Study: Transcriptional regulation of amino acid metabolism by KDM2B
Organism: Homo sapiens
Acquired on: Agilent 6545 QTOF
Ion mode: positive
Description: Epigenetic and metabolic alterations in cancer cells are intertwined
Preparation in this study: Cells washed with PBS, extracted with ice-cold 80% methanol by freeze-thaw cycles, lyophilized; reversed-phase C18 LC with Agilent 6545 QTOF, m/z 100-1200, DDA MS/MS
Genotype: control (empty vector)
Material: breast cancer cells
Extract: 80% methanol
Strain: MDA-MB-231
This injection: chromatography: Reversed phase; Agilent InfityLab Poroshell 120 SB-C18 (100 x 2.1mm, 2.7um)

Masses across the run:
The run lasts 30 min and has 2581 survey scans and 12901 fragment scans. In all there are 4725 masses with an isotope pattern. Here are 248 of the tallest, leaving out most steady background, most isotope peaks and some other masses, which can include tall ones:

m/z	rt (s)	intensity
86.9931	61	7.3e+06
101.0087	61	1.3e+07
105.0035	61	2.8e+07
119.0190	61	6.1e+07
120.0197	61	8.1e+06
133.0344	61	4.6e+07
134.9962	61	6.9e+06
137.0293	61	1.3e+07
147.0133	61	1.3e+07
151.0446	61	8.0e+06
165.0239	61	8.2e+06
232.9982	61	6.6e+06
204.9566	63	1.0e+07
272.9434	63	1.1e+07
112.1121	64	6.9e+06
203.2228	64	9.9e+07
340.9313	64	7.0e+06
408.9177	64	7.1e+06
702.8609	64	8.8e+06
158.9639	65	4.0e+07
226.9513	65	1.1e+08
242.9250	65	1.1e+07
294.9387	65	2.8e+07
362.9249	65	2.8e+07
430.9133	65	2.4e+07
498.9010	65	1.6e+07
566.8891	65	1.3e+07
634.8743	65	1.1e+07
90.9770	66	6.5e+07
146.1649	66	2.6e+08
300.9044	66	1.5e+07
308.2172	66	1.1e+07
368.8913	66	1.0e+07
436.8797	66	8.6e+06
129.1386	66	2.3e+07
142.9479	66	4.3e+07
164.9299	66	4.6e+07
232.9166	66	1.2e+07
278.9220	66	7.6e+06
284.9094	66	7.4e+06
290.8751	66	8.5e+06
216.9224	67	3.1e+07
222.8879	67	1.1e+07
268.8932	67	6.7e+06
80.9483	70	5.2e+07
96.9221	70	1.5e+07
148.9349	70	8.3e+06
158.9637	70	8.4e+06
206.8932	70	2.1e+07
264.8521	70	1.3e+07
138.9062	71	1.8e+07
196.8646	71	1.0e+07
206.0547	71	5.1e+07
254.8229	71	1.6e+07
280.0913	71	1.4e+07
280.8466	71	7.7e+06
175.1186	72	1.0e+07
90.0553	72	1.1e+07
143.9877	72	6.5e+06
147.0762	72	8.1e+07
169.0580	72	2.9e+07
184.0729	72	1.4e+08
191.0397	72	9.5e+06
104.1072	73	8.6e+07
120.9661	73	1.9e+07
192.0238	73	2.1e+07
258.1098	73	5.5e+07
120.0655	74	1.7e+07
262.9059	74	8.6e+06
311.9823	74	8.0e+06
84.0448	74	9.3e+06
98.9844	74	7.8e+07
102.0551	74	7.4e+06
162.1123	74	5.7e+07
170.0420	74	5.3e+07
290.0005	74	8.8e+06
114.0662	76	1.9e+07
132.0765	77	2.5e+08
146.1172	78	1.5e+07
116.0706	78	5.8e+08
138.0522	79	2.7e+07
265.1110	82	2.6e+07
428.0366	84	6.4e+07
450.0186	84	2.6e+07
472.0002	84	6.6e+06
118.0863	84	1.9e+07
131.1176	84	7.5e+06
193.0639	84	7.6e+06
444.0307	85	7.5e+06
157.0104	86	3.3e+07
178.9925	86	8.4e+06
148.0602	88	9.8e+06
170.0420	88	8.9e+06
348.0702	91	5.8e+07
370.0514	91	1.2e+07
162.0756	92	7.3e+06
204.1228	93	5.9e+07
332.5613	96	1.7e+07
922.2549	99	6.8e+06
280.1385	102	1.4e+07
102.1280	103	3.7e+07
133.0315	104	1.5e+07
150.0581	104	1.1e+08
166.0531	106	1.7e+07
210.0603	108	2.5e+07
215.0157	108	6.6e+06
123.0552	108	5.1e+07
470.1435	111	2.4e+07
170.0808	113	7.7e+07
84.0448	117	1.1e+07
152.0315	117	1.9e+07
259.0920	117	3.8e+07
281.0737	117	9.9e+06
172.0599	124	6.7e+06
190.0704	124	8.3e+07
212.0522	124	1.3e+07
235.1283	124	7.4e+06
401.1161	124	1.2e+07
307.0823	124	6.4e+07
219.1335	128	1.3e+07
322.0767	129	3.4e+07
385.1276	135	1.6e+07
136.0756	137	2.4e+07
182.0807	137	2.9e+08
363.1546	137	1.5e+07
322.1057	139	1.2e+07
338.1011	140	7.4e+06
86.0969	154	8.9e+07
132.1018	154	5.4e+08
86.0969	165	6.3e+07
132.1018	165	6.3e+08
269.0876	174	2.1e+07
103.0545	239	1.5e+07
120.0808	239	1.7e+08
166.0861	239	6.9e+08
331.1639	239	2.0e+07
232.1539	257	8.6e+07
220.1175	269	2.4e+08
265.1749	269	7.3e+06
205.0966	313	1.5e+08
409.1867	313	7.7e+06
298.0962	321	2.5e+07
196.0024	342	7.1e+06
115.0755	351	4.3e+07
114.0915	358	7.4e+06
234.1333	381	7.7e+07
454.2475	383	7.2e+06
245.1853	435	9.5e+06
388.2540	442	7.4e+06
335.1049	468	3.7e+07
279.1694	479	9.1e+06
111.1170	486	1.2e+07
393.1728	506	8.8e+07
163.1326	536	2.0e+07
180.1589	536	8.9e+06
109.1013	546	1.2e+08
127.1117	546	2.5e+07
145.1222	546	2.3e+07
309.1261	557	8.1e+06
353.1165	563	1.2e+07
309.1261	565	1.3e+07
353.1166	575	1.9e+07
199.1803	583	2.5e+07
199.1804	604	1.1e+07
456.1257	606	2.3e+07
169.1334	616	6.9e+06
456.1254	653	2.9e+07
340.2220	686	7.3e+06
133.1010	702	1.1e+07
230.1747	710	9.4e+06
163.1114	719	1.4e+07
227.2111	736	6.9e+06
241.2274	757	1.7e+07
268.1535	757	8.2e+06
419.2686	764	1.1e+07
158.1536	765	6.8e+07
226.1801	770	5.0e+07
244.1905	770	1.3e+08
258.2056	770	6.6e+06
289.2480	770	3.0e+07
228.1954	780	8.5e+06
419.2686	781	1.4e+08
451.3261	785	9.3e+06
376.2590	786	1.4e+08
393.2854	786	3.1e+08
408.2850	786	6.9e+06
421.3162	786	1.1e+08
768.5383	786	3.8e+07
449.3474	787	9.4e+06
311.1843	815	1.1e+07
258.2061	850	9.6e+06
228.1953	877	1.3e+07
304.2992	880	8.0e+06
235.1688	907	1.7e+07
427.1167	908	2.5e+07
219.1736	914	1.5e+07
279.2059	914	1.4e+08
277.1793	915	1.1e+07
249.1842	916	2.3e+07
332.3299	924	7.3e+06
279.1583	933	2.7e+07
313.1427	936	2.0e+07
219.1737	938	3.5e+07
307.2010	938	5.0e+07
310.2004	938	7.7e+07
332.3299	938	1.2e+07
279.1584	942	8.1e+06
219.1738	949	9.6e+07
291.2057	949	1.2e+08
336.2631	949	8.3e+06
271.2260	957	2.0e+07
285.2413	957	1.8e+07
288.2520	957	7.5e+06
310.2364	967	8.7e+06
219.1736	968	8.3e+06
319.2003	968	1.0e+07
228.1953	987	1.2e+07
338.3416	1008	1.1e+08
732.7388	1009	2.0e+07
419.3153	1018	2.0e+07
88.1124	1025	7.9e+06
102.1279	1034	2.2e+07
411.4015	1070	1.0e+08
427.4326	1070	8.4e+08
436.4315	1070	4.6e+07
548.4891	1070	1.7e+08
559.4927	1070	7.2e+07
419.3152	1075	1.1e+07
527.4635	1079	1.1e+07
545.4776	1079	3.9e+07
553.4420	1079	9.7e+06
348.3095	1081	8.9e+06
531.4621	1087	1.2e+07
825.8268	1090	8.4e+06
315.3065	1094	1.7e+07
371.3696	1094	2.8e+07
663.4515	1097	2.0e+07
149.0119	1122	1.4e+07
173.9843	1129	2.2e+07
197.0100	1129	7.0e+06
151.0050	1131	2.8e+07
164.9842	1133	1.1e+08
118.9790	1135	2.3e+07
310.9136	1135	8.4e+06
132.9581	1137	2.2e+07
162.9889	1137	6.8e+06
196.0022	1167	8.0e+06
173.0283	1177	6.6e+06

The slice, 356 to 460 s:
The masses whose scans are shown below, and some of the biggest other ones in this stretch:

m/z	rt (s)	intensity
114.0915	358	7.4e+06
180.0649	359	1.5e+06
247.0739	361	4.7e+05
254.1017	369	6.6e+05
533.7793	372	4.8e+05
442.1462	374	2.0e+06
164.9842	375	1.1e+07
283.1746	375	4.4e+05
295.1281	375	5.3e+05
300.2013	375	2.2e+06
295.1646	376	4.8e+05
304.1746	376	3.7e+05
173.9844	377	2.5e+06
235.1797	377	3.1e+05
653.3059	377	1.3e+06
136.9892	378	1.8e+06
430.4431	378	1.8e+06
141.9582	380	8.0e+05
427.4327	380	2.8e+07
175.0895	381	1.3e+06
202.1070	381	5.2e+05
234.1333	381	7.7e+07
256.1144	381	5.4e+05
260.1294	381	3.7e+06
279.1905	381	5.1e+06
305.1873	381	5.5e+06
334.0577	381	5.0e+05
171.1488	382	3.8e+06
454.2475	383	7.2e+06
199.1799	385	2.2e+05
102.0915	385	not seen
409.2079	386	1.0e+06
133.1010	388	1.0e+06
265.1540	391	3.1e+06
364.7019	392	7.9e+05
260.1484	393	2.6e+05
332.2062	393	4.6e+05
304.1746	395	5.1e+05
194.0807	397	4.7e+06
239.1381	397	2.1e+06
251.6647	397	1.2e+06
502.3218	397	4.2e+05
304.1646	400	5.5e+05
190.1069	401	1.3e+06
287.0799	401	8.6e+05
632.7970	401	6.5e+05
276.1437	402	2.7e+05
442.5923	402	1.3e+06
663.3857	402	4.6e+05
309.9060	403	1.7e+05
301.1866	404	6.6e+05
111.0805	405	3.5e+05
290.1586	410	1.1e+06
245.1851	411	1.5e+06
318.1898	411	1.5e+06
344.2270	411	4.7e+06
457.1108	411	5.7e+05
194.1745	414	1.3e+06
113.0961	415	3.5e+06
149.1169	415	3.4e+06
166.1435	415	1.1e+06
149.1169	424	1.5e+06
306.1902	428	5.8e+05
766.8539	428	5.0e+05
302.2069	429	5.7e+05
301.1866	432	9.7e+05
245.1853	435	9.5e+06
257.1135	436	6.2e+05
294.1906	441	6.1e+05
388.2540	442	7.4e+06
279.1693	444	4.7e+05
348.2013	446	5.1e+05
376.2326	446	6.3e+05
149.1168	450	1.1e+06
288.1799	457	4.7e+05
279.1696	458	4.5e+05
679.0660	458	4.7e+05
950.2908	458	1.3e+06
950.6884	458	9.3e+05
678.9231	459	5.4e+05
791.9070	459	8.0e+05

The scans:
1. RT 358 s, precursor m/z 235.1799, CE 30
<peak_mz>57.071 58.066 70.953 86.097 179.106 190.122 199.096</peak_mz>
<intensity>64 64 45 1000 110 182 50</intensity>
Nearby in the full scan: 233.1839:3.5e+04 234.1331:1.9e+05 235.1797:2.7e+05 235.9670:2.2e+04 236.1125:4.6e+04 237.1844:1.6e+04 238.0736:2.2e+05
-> Ion C14H23N2O+, likely [M+H]+ of C14H22N2O; structure open. Class: Benzene and substituted derivatives.
Peak formulas, by exact mass:
- m/z 190.122 C12H16NO+ (loss of C2H7N)
- m/z 86.097 C5H12N+ (loss of C9H11NO)
- m/z 58.066 C3H8N+ (loss of C11H15NO)
- m/z 57.071 C4H9+ (loss of C10H14N2O)

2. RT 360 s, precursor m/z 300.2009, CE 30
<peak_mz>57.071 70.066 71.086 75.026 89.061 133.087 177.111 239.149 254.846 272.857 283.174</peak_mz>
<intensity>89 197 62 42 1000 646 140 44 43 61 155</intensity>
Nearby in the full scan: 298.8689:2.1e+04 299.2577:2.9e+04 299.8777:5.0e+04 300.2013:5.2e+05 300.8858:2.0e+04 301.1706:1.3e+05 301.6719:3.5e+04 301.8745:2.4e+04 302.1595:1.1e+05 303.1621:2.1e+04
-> [M+NH4]+ of C12H26O7, probably Hexaethylene glycol, OCCOCCOCCOCCOCCOCCO. Class: Organooxygen compounds.
Structure candidates for C12H26O7 [M+NH4]+, most likely first:
- Hexaethylene glycol, OCCOCCOCCOCCOCCOCCO: 0.83
- not listed: 0.17
Peak formulas, by exact mass:
- m/z 239.149 C10H23O6+ from *OCCOCCOCCOCCOCCO
- m/z 133.087 C6H13O3+ from *CCOCCOCCO
- m/z 89.061 C4H9O2+ from *CCOCCO
- m/z 71.086 C5H11+
- m/z 57.071 C4H9+

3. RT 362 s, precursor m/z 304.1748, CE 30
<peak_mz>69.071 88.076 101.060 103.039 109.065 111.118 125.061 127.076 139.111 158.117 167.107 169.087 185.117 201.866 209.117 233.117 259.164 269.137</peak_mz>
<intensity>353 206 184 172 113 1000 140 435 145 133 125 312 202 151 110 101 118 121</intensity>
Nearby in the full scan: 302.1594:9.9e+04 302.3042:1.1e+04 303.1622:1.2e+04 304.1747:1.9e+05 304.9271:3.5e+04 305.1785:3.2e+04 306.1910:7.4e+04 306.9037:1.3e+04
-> Ion formula C14H26NO6+; adduct and structure open.
Peak formulas, by exact mass:
- m/z 209.117 C12H17O3+
- m/z 169.087 C9H13O3+ (loss of C5H13NO3)
- m/z 167.107 C10H15O2+ (loss of C4H11NO4)
- m/z 158.117 C8H16NO2+ (loss of C6H10O4)
- m/z 139.111 C9H15O+ (loss of C5H11NO5)
- m/z 127.076 C7H11O2+ (loss of C7H15NO4)
- m/z 125.061 C7H9O2+ (loss of C7H17NO4)
- m/z 111.118 C8H15+ (loss of C6H11NO6)
- m/z 109.065 C7H9O+ (loss of C7H17NO5)
- m/z 103.039 C4H7O3+
- m/z 101.060 C5H9O2+
- m/z 69.071 C5H9+

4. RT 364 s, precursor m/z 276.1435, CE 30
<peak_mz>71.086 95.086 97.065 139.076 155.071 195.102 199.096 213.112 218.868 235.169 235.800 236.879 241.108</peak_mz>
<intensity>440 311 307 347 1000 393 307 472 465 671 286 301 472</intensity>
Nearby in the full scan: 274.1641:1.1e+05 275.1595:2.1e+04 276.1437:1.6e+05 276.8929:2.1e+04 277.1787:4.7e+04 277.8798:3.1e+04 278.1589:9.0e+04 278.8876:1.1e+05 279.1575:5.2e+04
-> Ion C12H22NO6+, likely [M+NH4]+ of C12H18O6; structure open.
Peak formulas, by exact mass:
- m/z 241.108 C12H17O5+ (loss of H2O + NH3)
- m/z 195.102 C11H15O3+
- m/z 155.071 C8H11O3+ (loss of C4H11NO3)
- m/z 139.076 C8H11O2+ (loss of C4H11NO4)
- m/z 97.065 C6H9O+ (loss of C6H13NO5)
- m/z 95.086 C7H11+ (loss of C5H11NO6)
- m/z 71.086 C5H11+

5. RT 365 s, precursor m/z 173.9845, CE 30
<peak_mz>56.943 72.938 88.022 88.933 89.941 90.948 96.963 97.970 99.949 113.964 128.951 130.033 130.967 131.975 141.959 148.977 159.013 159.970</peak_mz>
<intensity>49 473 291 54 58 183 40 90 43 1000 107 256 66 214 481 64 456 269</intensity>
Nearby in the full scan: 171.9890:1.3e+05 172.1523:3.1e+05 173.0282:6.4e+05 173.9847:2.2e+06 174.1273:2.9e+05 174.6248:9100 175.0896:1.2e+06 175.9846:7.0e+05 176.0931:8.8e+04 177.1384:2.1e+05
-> Likely inorganic or metal-containing ion.

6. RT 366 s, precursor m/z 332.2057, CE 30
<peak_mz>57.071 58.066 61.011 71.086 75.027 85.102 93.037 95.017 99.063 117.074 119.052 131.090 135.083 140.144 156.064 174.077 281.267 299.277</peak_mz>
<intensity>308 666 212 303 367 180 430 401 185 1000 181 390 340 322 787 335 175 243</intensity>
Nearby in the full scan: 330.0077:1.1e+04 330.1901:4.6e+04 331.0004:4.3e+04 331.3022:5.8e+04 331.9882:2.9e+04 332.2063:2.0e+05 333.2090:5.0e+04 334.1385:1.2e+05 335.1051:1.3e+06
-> Low-mass fragments fit 174.077 C7H12NO4+, 140.144 C9H18N+, 85.102 C6H13+, 71.086 C5H11+.

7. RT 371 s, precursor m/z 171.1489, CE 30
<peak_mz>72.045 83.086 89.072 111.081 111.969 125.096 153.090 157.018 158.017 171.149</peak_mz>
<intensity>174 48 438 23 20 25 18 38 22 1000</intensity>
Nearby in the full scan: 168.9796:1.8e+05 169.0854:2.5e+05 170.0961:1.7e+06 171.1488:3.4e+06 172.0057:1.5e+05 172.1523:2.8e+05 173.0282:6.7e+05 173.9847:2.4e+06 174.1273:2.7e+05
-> Tentatively 3-Cyclohexyl-1,1-dimethylurea, CN(C)C(=O)NC1CCCCC1 (C9H18N2O, [M+H]+).
Structure candidates for C9H18N2O [M+H]+, most likely first:
- 3-Cyclohexyl-1,1-dimethylurea, CN(C)C(=O)NC1CCCCC1: 0.64
- not listed: 0.36
Peak formulas, by exact mass:
- m/z 171.149 C9H19N2O+ (precursor)
- m/z 125.096 C8H13O+ (loss of CH6N2)
- m/z 111.081 C7H11O+ (loss of C2H8N2)
- m/z 89.072 C3H9N2O+ (loss of C6H10)
- m/z 83.086 C6H11+ (loss of C3H8N2O)
- m/z 72.045 C3H6NO+ (loss of C6H13N)

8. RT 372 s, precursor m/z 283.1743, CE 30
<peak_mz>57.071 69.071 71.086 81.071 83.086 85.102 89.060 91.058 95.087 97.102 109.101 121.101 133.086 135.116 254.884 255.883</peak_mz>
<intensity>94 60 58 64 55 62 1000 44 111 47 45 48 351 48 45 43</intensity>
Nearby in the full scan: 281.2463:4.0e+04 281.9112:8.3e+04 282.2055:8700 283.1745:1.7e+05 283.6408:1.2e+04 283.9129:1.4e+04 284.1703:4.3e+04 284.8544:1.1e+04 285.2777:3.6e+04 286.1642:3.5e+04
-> This mass peaks at the same time as that of scan 2, and the two masses fit one molecule, C12H26O7, as [M+NH4]+ there and [M+H]+ here. [M+H]+ of C12H26O7, probably Hexaethylene glycol, OCCOCCOCCOCCOCCOCCO. Class: Organooxygen compounds.
Structure candidates for C12H26O7 [M+H]+, most likely first:
- Hexaethylene glycol, OCCOCCOCCOCCOCCOCCO: 0.87
- not listed: 0.13
Peak formulas, by exact mass:
- m/z 133.086 C6H13O3+ from *CCOCCOCCO
- m/z 121.101 C9H13+
- m/z 109.101 C8H13+
- m/z 97.102 C7H13+
- m/z 95.087 C7H11+
- m/z 89.060 C4H9O2+ from *CCOCCO
- m/z 85.102 C6H13+ (loss of C6H14O7)
- m/z 83.086 C6H11+
- m/z 81.071 C6H9+
- m/z 71.086 C5H11+
- m/z 69.071 C5H9+
- m/z 57.071 C4H9+

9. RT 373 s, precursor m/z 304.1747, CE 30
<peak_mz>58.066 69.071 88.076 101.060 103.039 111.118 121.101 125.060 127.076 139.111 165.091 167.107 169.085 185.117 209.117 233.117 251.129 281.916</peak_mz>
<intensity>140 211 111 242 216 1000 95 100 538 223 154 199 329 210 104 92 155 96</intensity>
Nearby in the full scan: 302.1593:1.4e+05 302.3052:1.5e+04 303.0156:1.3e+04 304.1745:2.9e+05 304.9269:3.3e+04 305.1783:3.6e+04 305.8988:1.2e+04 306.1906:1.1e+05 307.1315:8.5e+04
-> Ion C14H26NO6+, likely [M+NH4]+ of C14H22O6; structure open.
Peak formulas, by exact mass:
- m/z 251.129 C14H19O4+ (loss of 2 H2O + NH3)
- m/z 209.117 C12H17O3+
- m/z 167.107 C10H15O2+ (loss of C4H11NO4)
- m/z 165.091 C10H13O2+
- m/z 139.111 C9H15O+ (loss of C5H11NO5)
- m/z 127.076 C7H11O2+ (loss of C7H15NO4)
- m/z 125.060 C7H9O2+ (loss of C7H17NO4)
- m/z 121.101 C9H13+ (loss of C5H13NO6)
- m/z 111.118 C8H15+ (loss of C6H11NO6)
- m/z 103.039 C4H7O3+
- m/z 101.060 C5H9O2+
- m/z 69.071 C5H9+

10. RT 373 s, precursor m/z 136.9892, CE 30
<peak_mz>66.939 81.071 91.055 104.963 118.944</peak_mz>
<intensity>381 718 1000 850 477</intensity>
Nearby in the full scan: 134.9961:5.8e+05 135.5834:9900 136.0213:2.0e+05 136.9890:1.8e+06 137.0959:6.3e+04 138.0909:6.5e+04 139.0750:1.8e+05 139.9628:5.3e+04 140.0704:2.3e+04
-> Probably not a sample metabolite as such: iron adduct ion, FeC2H9O3+. A better scan would help confirm this.

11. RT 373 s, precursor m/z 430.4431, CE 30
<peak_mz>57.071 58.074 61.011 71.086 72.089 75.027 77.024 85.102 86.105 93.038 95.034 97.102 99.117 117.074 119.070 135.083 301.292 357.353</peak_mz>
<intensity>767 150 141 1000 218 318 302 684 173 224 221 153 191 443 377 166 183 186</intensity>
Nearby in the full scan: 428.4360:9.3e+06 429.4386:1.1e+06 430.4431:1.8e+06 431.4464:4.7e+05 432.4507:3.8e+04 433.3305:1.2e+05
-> Low-mass fragments fit 119.070 C5H11O3+, 99.117 C7H15+, 97.102 C7H13+, 85.102 C6H13+, 77.024 C2H5O3+, 71.086 C5H11+.

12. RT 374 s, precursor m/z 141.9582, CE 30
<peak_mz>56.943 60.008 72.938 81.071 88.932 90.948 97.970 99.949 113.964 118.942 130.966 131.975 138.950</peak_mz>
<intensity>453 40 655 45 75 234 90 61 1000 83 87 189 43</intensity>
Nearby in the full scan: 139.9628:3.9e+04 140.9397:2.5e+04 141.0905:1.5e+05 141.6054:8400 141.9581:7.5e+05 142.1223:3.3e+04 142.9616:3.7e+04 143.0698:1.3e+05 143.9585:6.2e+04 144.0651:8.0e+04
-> Likely inorganic or metal-containing ion.

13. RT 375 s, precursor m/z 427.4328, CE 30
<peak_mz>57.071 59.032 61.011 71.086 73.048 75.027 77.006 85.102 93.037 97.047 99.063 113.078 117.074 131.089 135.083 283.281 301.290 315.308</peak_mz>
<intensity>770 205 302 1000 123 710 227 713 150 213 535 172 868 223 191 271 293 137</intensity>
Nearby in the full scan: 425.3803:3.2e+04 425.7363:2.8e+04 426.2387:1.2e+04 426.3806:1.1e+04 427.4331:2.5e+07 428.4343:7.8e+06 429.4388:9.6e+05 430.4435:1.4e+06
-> Low-mass fragments fit 85.102 C6H13+, 71.086 C5H11+.

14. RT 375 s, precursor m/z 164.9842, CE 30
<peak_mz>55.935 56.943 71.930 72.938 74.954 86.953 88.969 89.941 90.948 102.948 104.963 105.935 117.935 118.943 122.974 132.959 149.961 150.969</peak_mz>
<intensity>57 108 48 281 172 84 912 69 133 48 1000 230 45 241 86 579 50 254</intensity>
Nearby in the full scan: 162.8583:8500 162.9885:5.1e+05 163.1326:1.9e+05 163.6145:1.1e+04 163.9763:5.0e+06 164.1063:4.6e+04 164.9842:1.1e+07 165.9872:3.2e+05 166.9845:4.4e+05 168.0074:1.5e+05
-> Likely inorganic or metal-containing ion.

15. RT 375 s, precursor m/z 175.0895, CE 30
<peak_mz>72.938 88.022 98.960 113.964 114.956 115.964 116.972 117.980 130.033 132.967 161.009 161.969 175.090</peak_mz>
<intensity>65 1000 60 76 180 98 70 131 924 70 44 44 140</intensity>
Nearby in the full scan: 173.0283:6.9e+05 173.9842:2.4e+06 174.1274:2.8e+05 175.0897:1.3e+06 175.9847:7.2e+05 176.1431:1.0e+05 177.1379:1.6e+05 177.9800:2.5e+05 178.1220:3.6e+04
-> Ion C7H15N2OS+, likely [M+H]+ of C7H14N2OS; structure open.
Structure candidates for C7H14N2OS [M+H]+, most likely first:
- N,N-dimethylmorpholine-4-carbothioamide, CN(C)C(=S)N1CCOCC1: 0.36
- not listed: 0.64
Peak formulas, by exact mass:
- m/z 175.090 C7H15N2OS+ (precursor)
- m/z 130.033 C5H8NOS+ (loss of C2H7N)
- m/z 88.022 C3H6NS+ (loss of C4H9NO)

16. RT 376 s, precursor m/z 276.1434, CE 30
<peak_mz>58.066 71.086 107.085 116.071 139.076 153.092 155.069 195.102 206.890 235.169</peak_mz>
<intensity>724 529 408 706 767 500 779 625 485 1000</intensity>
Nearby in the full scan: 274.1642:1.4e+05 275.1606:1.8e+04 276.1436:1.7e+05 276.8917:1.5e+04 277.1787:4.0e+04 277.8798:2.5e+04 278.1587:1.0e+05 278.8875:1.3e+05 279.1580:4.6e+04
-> Ion formula C12H22NO6+; adduct and structure open. A better scan would help confirm this.
Peak formulas, by exact mass:
- m/z 195.102 C11H15O3+
- m/z 153.092 C9H13O2+ (loss of C3H9NO4)
- m/z 139.076 C8H11O2+ (loss of C4H11NO4)
- m/z 71.086 C5H11+

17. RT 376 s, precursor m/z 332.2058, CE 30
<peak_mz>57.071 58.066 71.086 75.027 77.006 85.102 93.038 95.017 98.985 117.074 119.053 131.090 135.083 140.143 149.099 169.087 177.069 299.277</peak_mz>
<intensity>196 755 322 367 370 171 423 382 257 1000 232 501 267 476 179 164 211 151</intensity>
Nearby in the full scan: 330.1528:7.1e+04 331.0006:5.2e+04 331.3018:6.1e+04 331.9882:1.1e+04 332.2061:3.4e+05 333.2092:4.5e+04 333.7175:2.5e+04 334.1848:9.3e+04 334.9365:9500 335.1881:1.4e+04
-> Low-mass fragments fit 140.143 C9H18N+, 85.102 C6H13+, 71.086 C5H11+, 58.066 C3H8N+.

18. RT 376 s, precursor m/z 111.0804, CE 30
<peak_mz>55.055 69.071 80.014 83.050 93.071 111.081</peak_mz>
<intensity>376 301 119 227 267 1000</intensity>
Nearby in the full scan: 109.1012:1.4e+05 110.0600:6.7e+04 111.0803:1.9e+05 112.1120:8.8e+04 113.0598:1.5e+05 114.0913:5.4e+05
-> Ion C7H11O+, likely [M+H]+ of C7H10O; structure open.
Peak formulas, by exact mass:
- m/z 111.081 C7H11O+ (precursor)
- m/z 93.071 C7H9+ (loss of H2O)
- m/z 83.050 C5H7O+ (loss of C2H4)
- m/z 69.071 C5H9+ (loss of C2H2O)
- m/z 55.055 C4H7+ (loss of C3H4O)

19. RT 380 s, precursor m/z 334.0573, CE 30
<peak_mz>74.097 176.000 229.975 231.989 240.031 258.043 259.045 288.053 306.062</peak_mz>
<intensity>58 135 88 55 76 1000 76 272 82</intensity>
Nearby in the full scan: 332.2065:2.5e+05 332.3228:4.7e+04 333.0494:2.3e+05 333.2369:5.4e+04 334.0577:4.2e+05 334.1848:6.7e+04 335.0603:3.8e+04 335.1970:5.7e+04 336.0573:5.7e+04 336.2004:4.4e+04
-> Precursor loses CH2O2 to 288.053. Low-mass fragments fit 74.097 C4H12N+. Ranked ion formulas (unconfirmed): C10H19NNaO6P2+, score 0.13.

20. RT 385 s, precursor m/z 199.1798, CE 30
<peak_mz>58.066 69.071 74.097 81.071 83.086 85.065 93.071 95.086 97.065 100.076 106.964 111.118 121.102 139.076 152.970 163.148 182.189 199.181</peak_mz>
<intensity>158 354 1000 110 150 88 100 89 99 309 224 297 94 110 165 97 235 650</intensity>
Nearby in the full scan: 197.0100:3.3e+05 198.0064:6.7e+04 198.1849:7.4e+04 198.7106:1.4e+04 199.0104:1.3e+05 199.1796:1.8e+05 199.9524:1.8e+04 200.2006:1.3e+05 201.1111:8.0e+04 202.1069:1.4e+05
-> Ion C11H23N2O+, likely [M+H]+ of C11H22N2O; structure open. Class: Organic carbonic acids and derivatives.
Structure candidates for C11H22N2O [M+H]+, most likely first:
- 3-cyclohexyl-1,1-diethylurea, CCN(CC)C(=O)NC1CCCCC1: 0.16
- not listed: 0.84
Peak formulas, by exact mass:
- m/z 199.181 C11H23N2O+ (precursor)
- m/z 121.102 C9H13+
- m/z 111.118 C8H15+ (loss of C3H8N2O)
- m/z 100.076 C5H10NO+ (loss of C6H13N)
- m/z 97.065 C6H9O+ (loss of C5H14N2)
- m/z 95.086 C7H11+ (loss of C4H12N2O)
- m/z 93.071 C7H9+
- m/z 85.065 C5H9O+ (loss of C6H14N2)
- m/z 83.086 C6H11+ (loss of C5H12N2O)
- m/z 81.071 C6H9+ (loss of C5H14N2O)
- m/z 74.097 C4H12N+ (loss of C7H11NO)
- m/z 69.071 C5H9+ (loss of C6H14N2O)
- m/z 58.066 C3H8N+ (loss of C8H15NO)

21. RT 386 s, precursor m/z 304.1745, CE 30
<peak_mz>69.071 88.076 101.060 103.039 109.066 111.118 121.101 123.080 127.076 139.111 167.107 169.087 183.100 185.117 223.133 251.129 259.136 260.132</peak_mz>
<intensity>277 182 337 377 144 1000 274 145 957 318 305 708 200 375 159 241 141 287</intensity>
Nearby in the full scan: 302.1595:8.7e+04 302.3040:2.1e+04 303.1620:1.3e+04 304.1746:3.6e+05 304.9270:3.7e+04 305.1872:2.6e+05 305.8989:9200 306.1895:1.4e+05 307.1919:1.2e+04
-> Ion C14H26NO6+, likely [M+NH4]+ of C14H22O6; structure open.
Peak formulas, by exact mass:
- m/z 251.129 C14H19O4+ (loss of 2 H2O + NH3)
- m/z 223.133 C13H19O3+
- m/z 169.087 C9H13O3+ (loss of C5H13NO3)
- m/z 167.107 C10H15O2+ (loss of C4H11NO4)
- m/z 139.111 C9H15O+ (loss of C5H11NO5)
- m/z 127.076 C7H11O2+ (loss of C7H15NO4)
- m/z 123.080 C8H11O+ (loss of C6H15NO5)
- m/z 121.101 C9H13+ (loss of C5H13NO6)
- m/z 111.118 C8H15+ (loss of C6H11NO6)
- m/z 109.066 C7H9O+ (loss of C7H17NO5)
- m/z 103.039 C4H7O3+
- m/z 101.060 C5H9O2+
- m/z 69.071 C5H9+

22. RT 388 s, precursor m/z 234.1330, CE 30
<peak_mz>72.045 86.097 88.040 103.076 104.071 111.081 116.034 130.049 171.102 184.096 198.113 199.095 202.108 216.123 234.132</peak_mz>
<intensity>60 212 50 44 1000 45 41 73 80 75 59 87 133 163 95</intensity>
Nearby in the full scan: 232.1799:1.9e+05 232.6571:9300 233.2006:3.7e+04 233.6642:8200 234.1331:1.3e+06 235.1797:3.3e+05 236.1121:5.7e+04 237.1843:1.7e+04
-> Ion C10H20NO5+, likely [M+H]+ of C10H19NO5; structure open. Class: Carboxylic acids and derivatives.
Structure candidates for C10H19NO5 [M+H]+, most likely first:
- Methyl pantothenate, COC(=O)CCNC(=O)C(O)C(C)(C)CO: 0.49
- 4-aminobutanoyl (2R)-2,4-dihydroxy-3,3-dimethylbutanoate, CC(C)(CO)C(O)C(=O)OC(=O)CCCN: 0.06
- not listed: 0.45
Peak formulas, by exact mass:
- m/z 234.132 C10H20NO5+ (precursor)
- m/z 216.123 C10H18NO4+ (loss of H2O)
- m/z 202.108 C9H16NO4+ (loss of CH4O)
- m/z 198.113 C10H16NO3+ (loss of 2 H2O)
- m/z 171.102 C9H15O3+ (loss of CH5NO2)
- m/z 130.049 C5H8NO3+ (loss of C5H12O2)
- m/z 116.034 C4H6NO3+ (loss of C6H14O2)
- m/z 111.081 C7H11O+ (loss of C3H9NO4)
- m/z 104.071 C4H10NO2+ (loss of C6H10O3)
- m/z 103.076 C5H11O2+ (loss of C5H9NO3)
- m/z 88.040 C3H6NO2+ (loss of C7H14O3)
- m/z 86.097 C5H12N+ (loss of C5H8O5)
- m/z 72.045 C3H6NO+ (loss of C7H14O4)

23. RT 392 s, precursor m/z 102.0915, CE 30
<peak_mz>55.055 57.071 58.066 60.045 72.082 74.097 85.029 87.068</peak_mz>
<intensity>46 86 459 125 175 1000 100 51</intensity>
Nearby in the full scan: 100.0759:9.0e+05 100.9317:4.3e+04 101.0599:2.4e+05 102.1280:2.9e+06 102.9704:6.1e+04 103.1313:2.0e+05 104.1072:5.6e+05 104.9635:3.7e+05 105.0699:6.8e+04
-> Ion formula C5H12NO+; adduct and structure open.
Peak formulas, by exact mass:
- m/z 74.097 C4H12N+ (loss of CO)
- m/z 72.082 C4H10N+ (loss of CH2O)
- m/z 60.045 C2H6NO+ (loss of C3H6)
- m/z 58.066 C3H8N+ (loss of C2H4O)
- m/z 57.071 C4H9+ (loss of CH3NO)
- m/z 55.055 C4H7+ (loss of CH5NO)

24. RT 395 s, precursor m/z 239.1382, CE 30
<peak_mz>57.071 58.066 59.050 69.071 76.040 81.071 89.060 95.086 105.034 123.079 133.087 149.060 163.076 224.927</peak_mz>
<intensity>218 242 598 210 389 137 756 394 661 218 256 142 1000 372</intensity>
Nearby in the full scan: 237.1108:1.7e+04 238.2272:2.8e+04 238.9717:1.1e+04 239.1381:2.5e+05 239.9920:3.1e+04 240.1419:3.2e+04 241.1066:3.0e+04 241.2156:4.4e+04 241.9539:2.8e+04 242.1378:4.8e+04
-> Ion C12H19N2O3+, likely [M+NH4]+ of C12H15NO3; structure open.
Structure candidates for C12H15NO3 [M+NH4]+, most likely first:
- Carbofuran, CNC(=O)Oc1cccc2c1OC(C)(C)C2: 0.35
- not listed: 0.65
Peak formulas, by exact mass:
- m/z 163.076 C10H11O2+ (loss of C2H8N2O)
- m/z 149.060 C9H9O2+ (loss of C3H10N2O)
- m/z 105.034 C7H5O+ (loss of C5H14N2O2)
- m/z 95.086 C7H11+ (loss of C5H8N2O3)
- m/z 81.071 C6H9+ (loss of C6H10N2O3)
- m/z 76.040 C2H6NO2+ (loss of C10H13NO)
- m/z 69.071 C5H9+ (loss of C7H10N2O3)
- m/z 59.050 C3H7O+ (loss of C9H12N2O2)
- m/z 58.066 C3H8N+ (loss of C9H11NO3)
- m/z 57.071 C4H9+ (loss of C8H10N2O3)

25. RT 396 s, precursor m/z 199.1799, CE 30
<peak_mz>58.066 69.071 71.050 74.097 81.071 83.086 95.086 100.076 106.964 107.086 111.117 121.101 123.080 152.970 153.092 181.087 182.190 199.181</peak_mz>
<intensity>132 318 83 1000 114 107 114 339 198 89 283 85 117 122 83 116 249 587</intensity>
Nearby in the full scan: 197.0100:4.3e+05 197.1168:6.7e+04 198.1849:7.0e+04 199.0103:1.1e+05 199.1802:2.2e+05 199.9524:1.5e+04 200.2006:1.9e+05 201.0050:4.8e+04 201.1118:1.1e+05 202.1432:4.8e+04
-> Ion C11H23N2O+, likely [M+H]+ of C11H22N2O; structure open.
Structure candidates for C11H22N2O [M+H]+, most likely first:
- 3-cyclohexyl-1,1-diethylurea, CCN(CC)C(=O)NC1CCCCC1: 0.16
- not listed: 0.84
Peak formulas, by exact mass:
- m/z 199.181 C11H23N2O+ (precursor)
- m/z 121.101 C9H13+
- m/z 111.117 C8H15+ (loss of C3H8N2O)
- m/z 107.086 C8H11+
- m/z 100.076 C5H10NO+ (loss of C6H13N)
- m/z 95.086 C7H11+ (loss of C4H12N2O)
- m/z 83.086 C6H11+ (loss of C5H12N2O)
- m/z 81.071 C6H9+ (loss of C5H14N2O)
- m/z 74.097 C4H12N+ (loss of C7H11NO)
- m/z 71.050 C4H7O+ (loss of C7H16N2)
- m/z 69.071 C5H9+ (loss of C6H14N2O)
- m/z 58.066 C3H8N+ (loss of C8H15NO)

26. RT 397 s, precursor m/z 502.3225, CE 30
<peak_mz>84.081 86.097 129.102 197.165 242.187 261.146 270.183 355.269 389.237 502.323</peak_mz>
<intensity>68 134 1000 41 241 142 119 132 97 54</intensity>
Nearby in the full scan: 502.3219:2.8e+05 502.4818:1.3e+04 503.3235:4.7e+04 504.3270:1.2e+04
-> Ion C23H44N5O7+, likely [M+H]+ of C23H43N5O7; structure open. Class: Polypeptides.
Peak formulas, by exact mass:
- m/z 502.323 C23H44N5O7+ (precursor)
- m/z 270.183 C13H24N3O3+
- m/z 261.146 C11H21N2O5+
- m/z 242.187 C12H24N3O2+
- m/z 197.165 C11H21N2O+
- m/z 129.102 C6H13N2O+
- m/z 86.097 C5H12N+
- m/z 84.081 C5H10N+

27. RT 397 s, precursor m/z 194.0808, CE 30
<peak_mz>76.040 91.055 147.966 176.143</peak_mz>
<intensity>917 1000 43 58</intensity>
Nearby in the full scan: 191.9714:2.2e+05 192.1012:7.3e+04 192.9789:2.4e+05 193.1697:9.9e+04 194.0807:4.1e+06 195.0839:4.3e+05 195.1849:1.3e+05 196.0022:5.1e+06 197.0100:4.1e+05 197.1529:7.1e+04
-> C10H11NO3, seen as [M+H]+; assigned to Phenylacetylglycine, O=C(O)CNC(=O)Cc1ccccc1. Class: Carboxylic acids and derivatives.
Structure candidates for C10H11NO3 [M+H]+, most likely first:
- Phenylacetylglycine, O=C(O)CNC(=O)Cc1ccccc1: 0.93
- not listed: 0.07
Peak formulas, by exact mass:
- m/z 91.055 C7H7+ benzyl/tropylium
- m/z 76.040 C2H6NO2+ (loss of C8H6O)

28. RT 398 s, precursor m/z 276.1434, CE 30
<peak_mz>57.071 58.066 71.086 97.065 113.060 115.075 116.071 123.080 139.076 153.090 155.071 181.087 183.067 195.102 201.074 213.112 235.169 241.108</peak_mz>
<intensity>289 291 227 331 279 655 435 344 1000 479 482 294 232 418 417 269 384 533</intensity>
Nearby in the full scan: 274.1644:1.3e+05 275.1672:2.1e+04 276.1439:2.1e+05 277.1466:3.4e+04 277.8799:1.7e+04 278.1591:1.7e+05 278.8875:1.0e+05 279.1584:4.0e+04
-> Ion formula C12H22NO6+; adduct and structure open.
Peak formulas, by exact mass:
- m/z 241.108 C12H17O5+ (loss of H2O + NH3)
- m/z 195.102 C11H15O3+
- m/z 181.087 C10H13O3+
- m/z 155.071 C8H11O3+ (loss of C4H11NO3)
- m/z 139.076 C8H11O2+ (loss of C4H11NO4)
- m/z 123.080 C8H11O+ (loss of C4H11NO5)
- m/z 115.075 C6H11O2+ (loss of C6H11NO4)
- m/z 113.060 C6H9O2+ (loss of C6H13NO4)
- m/z 97.065 C6H9O+ (loss of C6H13NO5)
- m/z 71.086 C5H11+
- m/z 57.071 C4H9+

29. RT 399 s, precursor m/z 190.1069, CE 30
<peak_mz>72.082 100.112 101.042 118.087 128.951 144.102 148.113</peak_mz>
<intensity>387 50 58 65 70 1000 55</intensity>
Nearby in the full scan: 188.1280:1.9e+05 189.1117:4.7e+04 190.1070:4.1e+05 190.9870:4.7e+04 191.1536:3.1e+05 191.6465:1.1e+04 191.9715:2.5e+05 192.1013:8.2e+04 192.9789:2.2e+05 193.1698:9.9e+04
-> Ion formula C8H16NO4+; adduct and structure open. Class: Carboxylic acids and derivatives.
Peak formulas, by exact mass:
- m/z 144.102 C7H14NO2+ (loss of CH2O2)
- m/z 118.087 C5H12NO2+ (loss of C3H4O2)
- m/z 100.112 C6H14N+ (loss of C2H2O4)
- m/z 72.082 C4H10N+ (loss of C4H6O4)

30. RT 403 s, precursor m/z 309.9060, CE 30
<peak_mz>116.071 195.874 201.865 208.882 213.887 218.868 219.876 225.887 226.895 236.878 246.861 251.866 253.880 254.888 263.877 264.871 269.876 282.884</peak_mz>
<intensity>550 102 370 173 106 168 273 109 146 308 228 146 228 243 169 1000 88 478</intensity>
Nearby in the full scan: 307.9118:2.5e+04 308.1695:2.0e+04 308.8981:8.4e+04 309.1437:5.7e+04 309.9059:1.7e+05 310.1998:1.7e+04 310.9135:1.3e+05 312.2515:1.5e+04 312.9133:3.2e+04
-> Likely inorganic or metal-containing ion.

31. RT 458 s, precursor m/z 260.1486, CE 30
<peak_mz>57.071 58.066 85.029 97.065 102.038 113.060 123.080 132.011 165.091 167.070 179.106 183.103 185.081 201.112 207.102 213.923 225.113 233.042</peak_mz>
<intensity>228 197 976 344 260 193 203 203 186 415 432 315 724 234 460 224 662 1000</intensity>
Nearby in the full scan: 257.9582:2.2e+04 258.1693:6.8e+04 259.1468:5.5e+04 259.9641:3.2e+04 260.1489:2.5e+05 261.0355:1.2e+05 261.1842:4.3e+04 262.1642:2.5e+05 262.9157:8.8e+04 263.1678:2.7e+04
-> Ion C12H22NO5+, likely [M+NH4]+ of C12H18O5; structure open.
Peak formulas, by exact mass:
- m/z 225.113 C12H17O4+ (loss of H2O + NH3)
- m/z 207.102 C12H15O3+ (loss of 2 H2O + NH3)
- m/z 185.081 C9H13O4+ (loss of C3H9NO)
- m/z 183.103 C10H15O3+ (loss of C2H7NO2)
- m/z 167.070 C9H11O3+
- m/z 165.091 C10H13O2+
- m/z 123.080 C8H11O+ (loss of C4H11NO4)
- m/z 113.060 C6H9O2+ (loss of C6H13NO3)
- m/z 97.065 C6H9O+ (loss of C6H13NO4)
- m/z 85.029 C4H5O2+ (loss of C8H17NO3)
- m/z 57.071 C4H9+

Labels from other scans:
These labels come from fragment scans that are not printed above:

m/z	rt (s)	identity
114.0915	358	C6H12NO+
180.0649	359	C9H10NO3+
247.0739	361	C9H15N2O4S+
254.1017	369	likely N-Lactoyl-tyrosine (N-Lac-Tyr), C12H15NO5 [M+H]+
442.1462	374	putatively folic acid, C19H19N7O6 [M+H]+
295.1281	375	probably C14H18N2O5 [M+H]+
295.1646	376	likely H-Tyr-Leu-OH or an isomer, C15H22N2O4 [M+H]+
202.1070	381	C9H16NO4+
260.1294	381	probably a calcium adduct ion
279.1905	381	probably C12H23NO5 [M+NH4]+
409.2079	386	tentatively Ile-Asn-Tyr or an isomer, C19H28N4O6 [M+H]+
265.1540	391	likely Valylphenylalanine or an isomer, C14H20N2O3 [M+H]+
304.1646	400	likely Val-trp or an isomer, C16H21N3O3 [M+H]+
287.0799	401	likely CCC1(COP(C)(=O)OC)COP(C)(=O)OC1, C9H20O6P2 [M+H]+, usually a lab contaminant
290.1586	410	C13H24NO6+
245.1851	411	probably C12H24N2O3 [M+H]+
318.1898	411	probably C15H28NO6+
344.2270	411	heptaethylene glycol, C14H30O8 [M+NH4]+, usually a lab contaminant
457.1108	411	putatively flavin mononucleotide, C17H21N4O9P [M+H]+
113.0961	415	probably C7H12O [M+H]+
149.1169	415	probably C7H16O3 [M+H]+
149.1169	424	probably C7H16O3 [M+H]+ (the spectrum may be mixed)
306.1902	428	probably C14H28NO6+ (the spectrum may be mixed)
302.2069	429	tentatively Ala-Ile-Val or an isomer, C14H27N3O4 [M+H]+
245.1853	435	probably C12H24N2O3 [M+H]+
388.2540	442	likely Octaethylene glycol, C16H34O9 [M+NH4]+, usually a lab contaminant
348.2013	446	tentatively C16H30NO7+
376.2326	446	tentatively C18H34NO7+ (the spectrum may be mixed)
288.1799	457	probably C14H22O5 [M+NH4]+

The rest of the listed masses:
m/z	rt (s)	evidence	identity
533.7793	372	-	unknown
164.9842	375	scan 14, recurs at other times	probably an inorganic or metal-containing ion (perhaps background, or a peak's tail)
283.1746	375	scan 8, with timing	probably [M+H]+ of the molecule that gives 300.2013 (likely Hexaethylene glycol), usually a lab contaminant
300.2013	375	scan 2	likely Hexaethylene glycol, C12H26O7 [M+NH4]+, usually a lab contaminant
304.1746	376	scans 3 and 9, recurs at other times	probably C14H22O6 [M+NH4]+ (perhaps background, or a peak's tail)
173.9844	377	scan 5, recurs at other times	probably an inorganic or metal-containing ion (perhaps background, or a peak's tail)
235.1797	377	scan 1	probably C14H22N2O [M+H]+
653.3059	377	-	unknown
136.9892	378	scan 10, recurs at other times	probably an iron adduct ion (perhaps background, or a peak's tail)
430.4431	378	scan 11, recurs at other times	unknown (perhaps background, or a peak's tail)
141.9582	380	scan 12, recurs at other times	probably an inorganic or metal-containing ion (perhaps background, or a peak's tail)
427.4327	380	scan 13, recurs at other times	unknown (perhaps background, or a peak's tail)
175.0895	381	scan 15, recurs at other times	probably C7H14N2OS [M+H]+ (perhaps background, or a peak's tail)
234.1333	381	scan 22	probably C10H19NO5 [M+H]+
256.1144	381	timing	probably [M+Na]+ of the molecule that gives 234.1333 (C10H19NO5)
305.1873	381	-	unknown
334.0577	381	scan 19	unknown
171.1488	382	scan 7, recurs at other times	tentatively 3-Cyclohexyl-1,1-dimethylurea, C9H18N2O [M+H]+ (perhaps background, or a peak's tail)
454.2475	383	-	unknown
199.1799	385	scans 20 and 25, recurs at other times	probably C11H22N2O [M+H]+ (perhaps background, or a peak's tail)
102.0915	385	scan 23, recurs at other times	C5H12NO+ (not in the survey scan, so doubtful) (perhaps background, or a peak's tail)
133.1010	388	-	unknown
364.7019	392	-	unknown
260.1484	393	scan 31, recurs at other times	probably C12H18O5 [M+NH4]+ (perhaps background, or a peak's tail)
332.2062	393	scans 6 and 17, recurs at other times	unknown (perhaps background, or a peak's tail)
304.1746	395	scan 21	probably C14H22O6 [M+NH4]+
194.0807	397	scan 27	Phenylacetylglycine, C10H11NO3 [M+H]+
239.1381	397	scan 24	probably C12H15NO3 [M+NH4]+
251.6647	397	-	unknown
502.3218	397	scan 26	probably C23H43N5O7 [M+H]+
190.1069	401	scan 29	C8H16NO4+
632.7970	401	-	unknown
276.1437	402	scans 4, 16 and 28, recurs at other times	probably C12H18O6 [M+NH4]+ (perhaps background, or a peak's tail)
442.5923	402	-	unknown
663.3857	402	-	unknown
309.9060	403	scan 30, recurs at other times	probably an inorganic or metal-containing ion (perhaps background, or a peak's tail)
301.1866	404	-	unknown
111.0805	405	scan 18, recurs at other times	probably C7H10O [M+H]+ (perhaps background, or a peak's tail)
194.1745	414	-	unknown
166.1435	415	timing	probably [M+NH4]+ of the molecule that gives 149.1169 (C7H16O3)
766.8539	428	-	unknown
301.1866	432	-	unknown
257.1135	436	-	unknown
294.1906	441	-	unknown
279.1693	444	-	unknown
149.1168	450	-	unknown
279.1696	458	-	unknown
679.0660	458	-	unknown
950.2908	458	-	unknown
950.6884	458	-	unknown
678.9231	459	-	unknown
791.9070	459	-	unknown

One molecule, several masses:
- At 375 s, 2 masses probably come from one molecule, likely Hexaethylene glycol (C12H26O7), usually a lab contaminant: 300.2013 [M+NH4]+ and 283.1746 [M+H]+.
- At 381 s, 2 masses probably come from one molecule, C10H19NO5: 234.1333 [M+H]+ and 256.1144 [M+Na]+.
- At 415 s, 2 masses probably come from one molecule, C7H16O3: 149.1169 [M+H]+ and 166.1435 [M+NH4]+.